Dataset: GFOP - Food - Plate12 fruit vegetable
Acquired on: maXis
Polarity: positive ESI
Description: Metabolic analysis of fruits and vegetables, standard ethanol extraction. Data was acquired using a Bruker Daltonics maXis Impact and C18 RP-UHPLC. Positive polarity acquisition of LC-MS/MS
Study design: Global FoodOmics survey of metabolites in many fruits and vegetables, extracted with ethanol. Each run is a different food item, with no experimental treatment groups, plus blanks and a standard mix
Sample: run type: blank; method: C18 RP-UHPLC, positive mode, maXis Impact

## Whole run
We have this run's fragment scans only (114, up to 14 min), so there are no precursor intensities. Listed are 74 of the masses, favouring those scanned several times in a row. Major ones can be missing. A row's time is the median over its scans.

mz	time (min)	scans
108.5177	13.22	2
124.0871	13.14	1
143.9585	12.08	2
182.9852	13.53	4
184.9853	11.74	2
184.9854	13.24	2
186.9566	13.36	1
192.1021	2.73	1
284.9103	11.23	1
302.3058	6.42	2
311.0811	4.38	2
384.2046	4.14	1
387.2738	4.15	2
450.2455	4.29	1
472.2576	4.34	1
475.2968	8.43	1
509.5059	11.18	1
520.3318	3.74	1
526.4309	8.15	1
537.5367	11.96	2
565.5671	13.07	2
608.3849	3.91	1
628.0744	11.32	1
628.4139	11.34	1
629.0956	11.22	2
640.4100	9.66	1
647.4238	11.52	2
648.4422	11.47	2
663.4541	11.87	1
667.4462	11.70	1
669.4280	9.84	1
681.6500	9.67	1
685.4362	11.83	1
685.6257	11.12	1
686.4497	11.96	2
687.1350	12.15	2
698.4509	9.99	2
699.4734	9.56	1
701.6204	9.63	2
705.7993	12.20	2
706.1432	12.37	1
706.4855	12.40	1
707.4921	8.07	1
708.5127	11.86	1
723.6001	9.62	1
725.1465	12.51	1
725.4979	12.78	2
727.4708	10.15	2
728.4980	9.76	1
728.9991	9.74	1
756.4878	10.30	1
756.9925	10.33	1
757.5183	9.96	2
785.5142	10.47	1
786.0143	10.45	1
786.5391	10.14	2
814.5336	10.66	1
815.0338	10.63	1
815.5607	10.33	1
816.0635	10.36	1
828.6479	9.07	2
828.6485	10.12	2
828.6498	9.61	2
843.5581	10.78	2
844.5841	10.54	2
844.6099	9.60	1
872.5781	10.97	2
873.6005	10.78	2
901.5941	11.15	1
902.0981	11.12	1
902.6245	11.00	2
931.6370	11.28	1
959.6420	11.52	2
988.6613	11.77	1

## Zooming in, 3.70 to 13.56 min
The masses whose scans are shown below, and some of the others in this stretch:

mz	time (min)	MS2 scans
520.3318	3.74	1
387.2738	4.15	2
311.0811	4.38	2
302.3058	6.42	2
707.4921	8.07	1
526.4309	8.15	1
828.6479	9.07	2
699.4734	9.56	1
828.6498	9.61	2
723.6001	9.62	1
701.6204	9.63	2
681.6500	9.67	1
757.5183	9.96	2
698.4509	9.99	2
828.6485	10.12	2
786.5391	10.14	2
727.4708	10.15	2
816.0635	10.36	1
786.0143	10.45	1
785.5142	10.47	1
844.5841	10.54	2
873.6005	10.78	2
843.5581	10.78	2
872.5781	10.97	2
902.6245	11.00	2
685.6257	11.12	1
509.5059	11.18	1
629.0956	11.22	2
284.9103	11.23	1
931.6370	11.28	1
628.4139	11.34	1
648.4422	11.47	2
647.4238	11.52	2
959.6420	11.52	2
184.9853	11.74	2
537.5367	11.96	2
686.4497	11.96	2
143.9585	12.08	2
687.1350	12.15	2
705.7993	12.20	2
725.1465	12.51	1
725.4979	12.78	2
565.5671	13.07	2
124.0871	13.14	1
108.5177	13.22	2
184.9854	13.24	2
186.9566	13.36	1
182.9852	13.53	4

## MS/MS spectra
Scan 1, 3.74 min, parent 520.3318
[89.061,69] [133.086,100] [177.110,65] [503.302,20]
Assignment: Ion formula C22H50NO12+; adduct and structure open. This scan alone may not settle the call.

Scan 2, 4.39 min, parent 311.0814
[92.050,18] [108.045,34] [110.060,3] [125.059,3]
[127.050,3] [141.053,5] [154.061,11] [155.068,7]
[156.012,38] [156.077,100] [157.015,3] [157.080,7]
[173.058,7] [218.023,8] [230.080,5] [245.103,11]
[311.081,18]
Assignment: Likely Sulfadimethoxine, COc1cc(NS(=O)(=O)c2ccc(N)cc2)nc(OC)n1 (C12H14N4O4S, [M+H]+). Confidence 0.79. Class: Benzene and substituted derivatives.
Peak formulas, by exact mass:
311.081 precursor
245.103 C12H13N4O2+
218.023 C6H8N3O4S+
156.077 C6H10N3O2+
156.012 C6H6NO2S+
154.061 C6H8N3O2+
108.045 C6H6NO+
92.050 C6H6N+
Candidates for C12H14N4O4S [M+H]+, with the chance of each:
Sulfadimethoxine, COc1cc(NS(=O)(=O)c2ccc(N)cc2)nc(OC)n1: 0.79
sulphamoprine, COc1cc(OC)nc(NS(=O)(=O)c2ccc(N)cc2)n1: 0.09
Sulfadoxine, COc1ncnc(NS(=O)(=O)c2ccc(N)cc2)c1OC: 0.05
none of these: 0.07

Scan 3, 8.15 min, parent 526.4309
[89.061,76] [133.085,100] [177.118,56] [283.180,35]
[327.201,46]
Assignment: Ion formula C27H60NO8+; adduct and structure open. This scan alone may not settle the call.

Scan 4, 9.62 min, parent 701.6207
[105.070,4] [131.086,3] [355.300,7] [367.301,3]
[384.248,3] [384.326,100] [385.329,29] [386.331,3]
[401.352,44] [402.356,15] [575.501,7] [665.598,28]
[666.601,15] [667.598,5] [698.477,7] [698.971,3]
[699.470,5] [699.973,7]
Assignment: Best ion formula, uncertain: C44H81N2O4+. Confidence 0.67. Class: Fatty Acyls.
Peak formulas, by exact mass:
665.598 C44H77N2O2+
575.501 C37H67O4+
401.352 C26H45N2O+
384.326 C26H42NO+
355.300 C25H39O+
Candidates for C44H80N2O4 [M+H]+, with the chance of each:
CCCCCCC(O)CCCCCCCCCCC(=O)NCc1cccc(CNC(=O)CCCCCCCCCCC(O)CCCCCC)c1: 0.28
CCCCCCC(O)CCCCCCCCCCC(=O)NCc1ccc(CNC(=O)CCCCCCCCCCC(O)CCCCCC)cc1: 0.17
CCCCCCCC(O)CCCCCCCCCC(=O)NCc1cccc(CNC(=O)CCCCCCCCCC(O)CCCCCCC)c1: 0.03
none of these: 0.52

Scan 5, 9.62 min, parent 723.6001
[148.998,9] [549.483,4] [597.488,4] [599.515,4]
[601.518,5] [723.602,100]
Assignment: Ion C44H80N2NaO4+, likely [M+Na]+ of C44H80N2O4; structure open. Another ion of the same compound would help confirm this. Confidence 0.72.
Peak formulas, by exact mass:
723.602 precursor
549.483 C33H66NaO4+

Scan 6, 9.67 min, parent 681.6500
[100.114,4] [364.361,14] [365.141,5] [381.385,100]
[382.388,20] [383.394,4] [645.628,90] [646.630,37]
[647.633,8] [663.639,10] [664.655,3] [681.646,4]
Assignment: Tentatively CCCCCCC(O)CCCCCCCCCCC(=O)NCCCCCCNC(=O)CCCCCCCCCCC(O)CCCCCC or a related isomer (C42H84N2O4, [M+H]+). Confidence 0.51.
Peak formulas, by exact mass:
681.646 precursor
663.639 C42H83N2O3+
645.628 C42H81N2O2+
381.385 C24H49N2O+

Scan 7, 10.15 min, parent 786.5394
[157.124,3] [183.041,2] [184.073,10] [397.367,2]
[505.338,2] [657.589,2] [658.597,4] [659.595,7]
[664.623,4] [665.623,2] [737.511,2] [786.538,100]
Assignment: Best ion formula, uncertain: C44H78NNaO7P+. Another ion of the same compound would help confirm this.

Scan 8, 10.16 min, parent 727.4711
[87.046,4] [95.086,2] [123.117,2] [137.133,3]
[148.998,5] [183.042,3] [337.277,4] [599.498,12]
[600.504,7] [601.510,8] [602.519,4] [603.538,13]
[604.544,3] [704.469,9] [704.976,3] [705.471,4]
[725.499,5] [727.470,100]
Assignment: No confident formula. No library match.

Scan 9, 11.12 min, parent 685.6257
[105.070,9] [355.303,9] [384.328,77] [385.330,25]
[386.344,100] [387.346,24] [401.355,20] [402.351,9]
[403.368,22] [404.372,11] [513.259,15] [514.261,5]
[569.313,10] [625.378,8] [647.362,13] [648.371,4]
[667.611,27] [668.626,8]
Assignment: Best ion formula, uncertain: C44H81N2O3+. Confidence 0.59.
Peak formulas, by exact mass:
667.611 C44H79N2O2+
403.368 C26H47N2O+
401.355 C26H45N2O+
386.344 C26H44NO+
384.328 C26H42NO+
105.070 C8H9+
Candidates for C44H80N2O3 [M+H]+, with the chance of each:
CCCCCCCCCCCCCCCCCC(=O)NCc1cccc(CNC(=O)CCCCCCCCCCC(O)CCCCCC)c1: 0.26
none of these: 0.74

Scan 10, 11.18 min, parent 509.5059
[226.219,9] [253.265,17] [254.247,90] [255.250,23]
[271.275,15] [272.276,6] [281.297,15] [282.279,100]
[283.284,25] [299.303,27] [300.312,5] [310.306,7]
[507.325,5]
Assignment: Tentatively N-[2-(tetradecanoylamino)ethyl]hexadecanamide, CCCCCCCCCCCCCCCC(=O)NCCNC(=O)CCCCCCCCCCCCC or a related isomer (C32H64N2O2, [M+H]+). Confidence 0.50. Class: Fatty Acyls.
Peak formulas, by exact mass:
282.279 C18H36NO+
271.275 C16H35N2O+
254.247 C16H32NO+
253.265 C16H33N2+

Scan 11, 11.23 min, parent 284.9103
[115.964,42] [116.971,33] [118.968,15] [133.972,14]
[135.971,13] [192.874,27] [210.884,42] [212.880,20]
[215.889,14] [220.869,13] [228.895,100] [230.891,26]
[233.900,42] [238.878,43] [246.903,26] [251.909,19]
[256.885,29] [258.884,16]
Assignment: Reads as inorganic or metal-containing ion. Confidence 0.80.

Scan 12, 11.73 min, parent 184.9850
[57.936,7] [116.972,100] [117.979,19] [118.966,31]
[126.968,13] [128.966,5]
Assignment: Reads as inorganic or metal-containing ion. Confidence 0.80.

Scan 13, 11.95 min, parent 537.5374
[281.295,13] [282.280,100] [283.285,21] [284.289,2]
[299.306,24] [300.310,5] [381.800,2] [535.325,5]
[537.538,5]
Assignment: Tentatively N-[2-(hexadecanoylamino)ethyl]hexadecanamide, CCCCCCCCCCCCCCCC(=O)NCCNC(=O)CCCCCCCCCCCCCCC or a related isomer (C34H68N2O2, [M+H]+). Confidence 0.59. Class: Fatty Acyls. This scan alone may not settle the call.
Peak formulas, by exact mass:
537.538 precursor
299.306 C18H39N2O+
282.280 C18H36NO+
281.295 C18H37N2+

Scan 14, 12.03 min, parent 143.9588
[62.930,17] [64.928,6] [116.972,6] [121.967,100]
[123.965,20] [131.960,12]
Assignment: Reads as inorganic or metal-containing ion. Confidence 0.80.

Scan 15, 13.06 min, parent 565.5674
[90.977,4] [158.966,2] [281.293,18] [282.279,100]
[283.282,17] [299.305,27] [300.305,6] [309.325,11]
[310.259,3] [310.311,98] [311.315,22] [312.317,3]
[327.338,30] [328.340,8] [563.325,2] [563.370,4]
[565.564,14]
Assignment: Tentatively N-[2-(hexadecanoylamino)ethyl]octadecanamide, CCCCCCCCCCCCCCCCCC(=O)NCCNC(=O)CCCCCCCCCCCCCCC or a related isomer (C36H72N2O2, [M+H]+). Confidence 0.58.
Peak formulas, by exact mass:
565.564 precursor
327.338 C20H43N2O+
310.311 C20H40NO+
309.325 C20H41N2+
299.305 C18H39N2O+
282.279 C18H36NO+

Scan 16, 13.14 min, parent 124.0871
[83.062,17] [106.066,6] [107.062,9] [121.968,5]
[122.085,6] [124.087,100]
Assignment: Ion formula C6H10N3+; adduct and structure open. This scan alone may not settle the call.

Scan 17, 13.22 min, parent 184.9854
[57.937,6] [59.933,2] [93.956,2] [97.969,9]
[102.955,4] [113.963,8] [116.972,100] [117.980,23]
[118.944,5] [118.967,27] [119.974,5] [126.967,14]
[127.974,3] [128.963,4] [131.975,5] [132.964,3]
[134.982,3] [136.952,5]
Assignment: Reads as inorganic or metal-containing ion. Confidence 0.80.

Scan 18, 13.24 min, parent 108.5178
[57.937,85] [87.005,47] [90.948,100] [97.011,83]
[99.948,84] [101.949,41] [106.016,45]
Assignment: Reads as inorganic or metal-containing ion. This scan alone may not settle the call. Confidence 0.77.

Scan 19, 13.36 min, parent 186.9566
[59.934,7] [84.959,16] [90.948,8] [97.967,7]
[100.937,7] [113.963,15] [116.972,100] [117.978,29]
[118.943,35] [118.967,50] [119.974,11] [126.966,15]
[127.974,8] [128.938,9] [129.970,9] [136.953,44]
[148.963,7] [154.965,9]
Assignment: Reads as inorganic or metal-containing ion. Confidence 0.80.

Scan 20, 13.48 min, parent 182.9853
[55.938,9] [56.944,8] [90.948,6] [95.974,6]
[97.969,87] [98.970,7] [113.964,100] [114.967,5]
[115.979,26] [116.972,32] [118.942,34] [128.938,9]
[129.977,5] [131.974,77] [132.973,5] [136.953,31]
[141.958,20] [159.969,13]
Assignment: Reads as inorganic or metal-containing ion. Confidence 0.80.

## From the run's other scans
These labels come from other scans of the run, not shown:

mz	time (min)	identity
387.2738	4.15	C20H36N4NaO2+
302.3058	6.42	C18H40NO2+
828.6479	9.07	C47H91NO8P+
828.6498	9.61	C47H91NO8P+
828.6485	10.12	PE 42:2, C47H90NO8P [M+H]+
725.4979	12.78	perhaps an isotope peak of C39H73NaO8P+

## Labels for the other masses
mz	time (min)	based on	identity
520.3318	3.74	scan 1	probably C22H50NO12+
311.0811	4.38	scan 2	likely Sulfadimethoxine, C12H14N4O4S [M+H]+, often an added standard
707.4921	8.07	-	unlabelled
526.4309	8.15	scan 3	probably C27H60NO8+
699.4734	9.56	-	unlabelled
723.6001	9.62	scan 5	probably C44H80N2O4 [M+Na]+
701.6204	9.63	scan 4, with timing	probably [M+H]+ of the molecule that gives 723.6001 (C44H80N2O4)
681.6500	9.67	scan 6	tentatively CCCCCCC(O)CCCCCCCCCCC(=O)NCCCCCCNC(=O)CCCCCCCCCCC(O)CCCCCC or an isomer, C42H84N2O4 [M+H]+, usually a lab contaminant
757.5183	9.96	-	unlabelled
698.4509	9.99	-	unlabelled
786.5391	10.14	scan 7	tentatively C44H78NNaO7P+
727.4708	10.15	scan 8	unlabelled
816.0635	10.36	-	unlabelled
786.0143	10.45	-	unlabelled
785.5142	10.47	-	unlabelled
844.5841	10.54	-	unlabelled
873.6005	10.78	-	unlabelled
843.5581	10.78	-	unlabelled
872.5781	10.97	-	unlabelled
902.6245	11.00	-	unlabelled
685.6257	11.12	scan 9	tentatively C44H81N2O3+
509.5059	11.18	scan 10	tentatively N-[2-(tetradecanoylamino)ethyl]hexadecanamide or an isomer, C32H64N2O2 [M+H]+, usually a lab contaminant
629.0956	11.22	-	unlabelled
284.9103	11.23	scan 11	probably an inorganic or metal-containing ion
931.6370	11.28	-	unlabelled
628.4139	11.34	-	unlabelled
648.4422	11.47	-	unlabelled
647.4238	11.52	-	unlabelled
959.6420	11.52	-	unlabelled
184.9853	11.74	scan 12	probably an inorganic or metal-containing ion
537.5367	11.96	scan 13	tentatively N-[2-(hexadecanoylamino)ethyl]hexadecanamide or an isomer, C34H68N2O2 [M+H]+, usually a lab contaminant
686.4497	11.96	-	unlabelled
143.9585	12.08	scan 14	probably an inorganic or metal-containing ion
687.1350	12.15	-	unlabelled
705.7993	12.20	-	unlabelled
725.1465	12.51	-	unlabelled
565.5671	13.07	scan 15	tentatively N-[2-(hexadecanoylamino)ethyl]octadecanamide or an isomer, C36H72N2O2 [M+H]+, usually a lab contaminant
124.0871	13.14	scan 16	probably C6H10N3+
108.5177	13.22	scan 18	probably an inorganic or metal-containing ion
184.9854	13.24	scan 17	probably an inorganic or metal-containing ion
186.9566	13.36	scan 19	probably an inorganic or metal-containing ion
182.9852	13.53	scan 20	probably an inorganic or metal-containing ion

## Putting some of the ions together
- At 9.62 min, 2 masses probably come from one molecule, C44H80N2O4: 723.6001 [M+Na]+ and 701.6204 [M+H]+.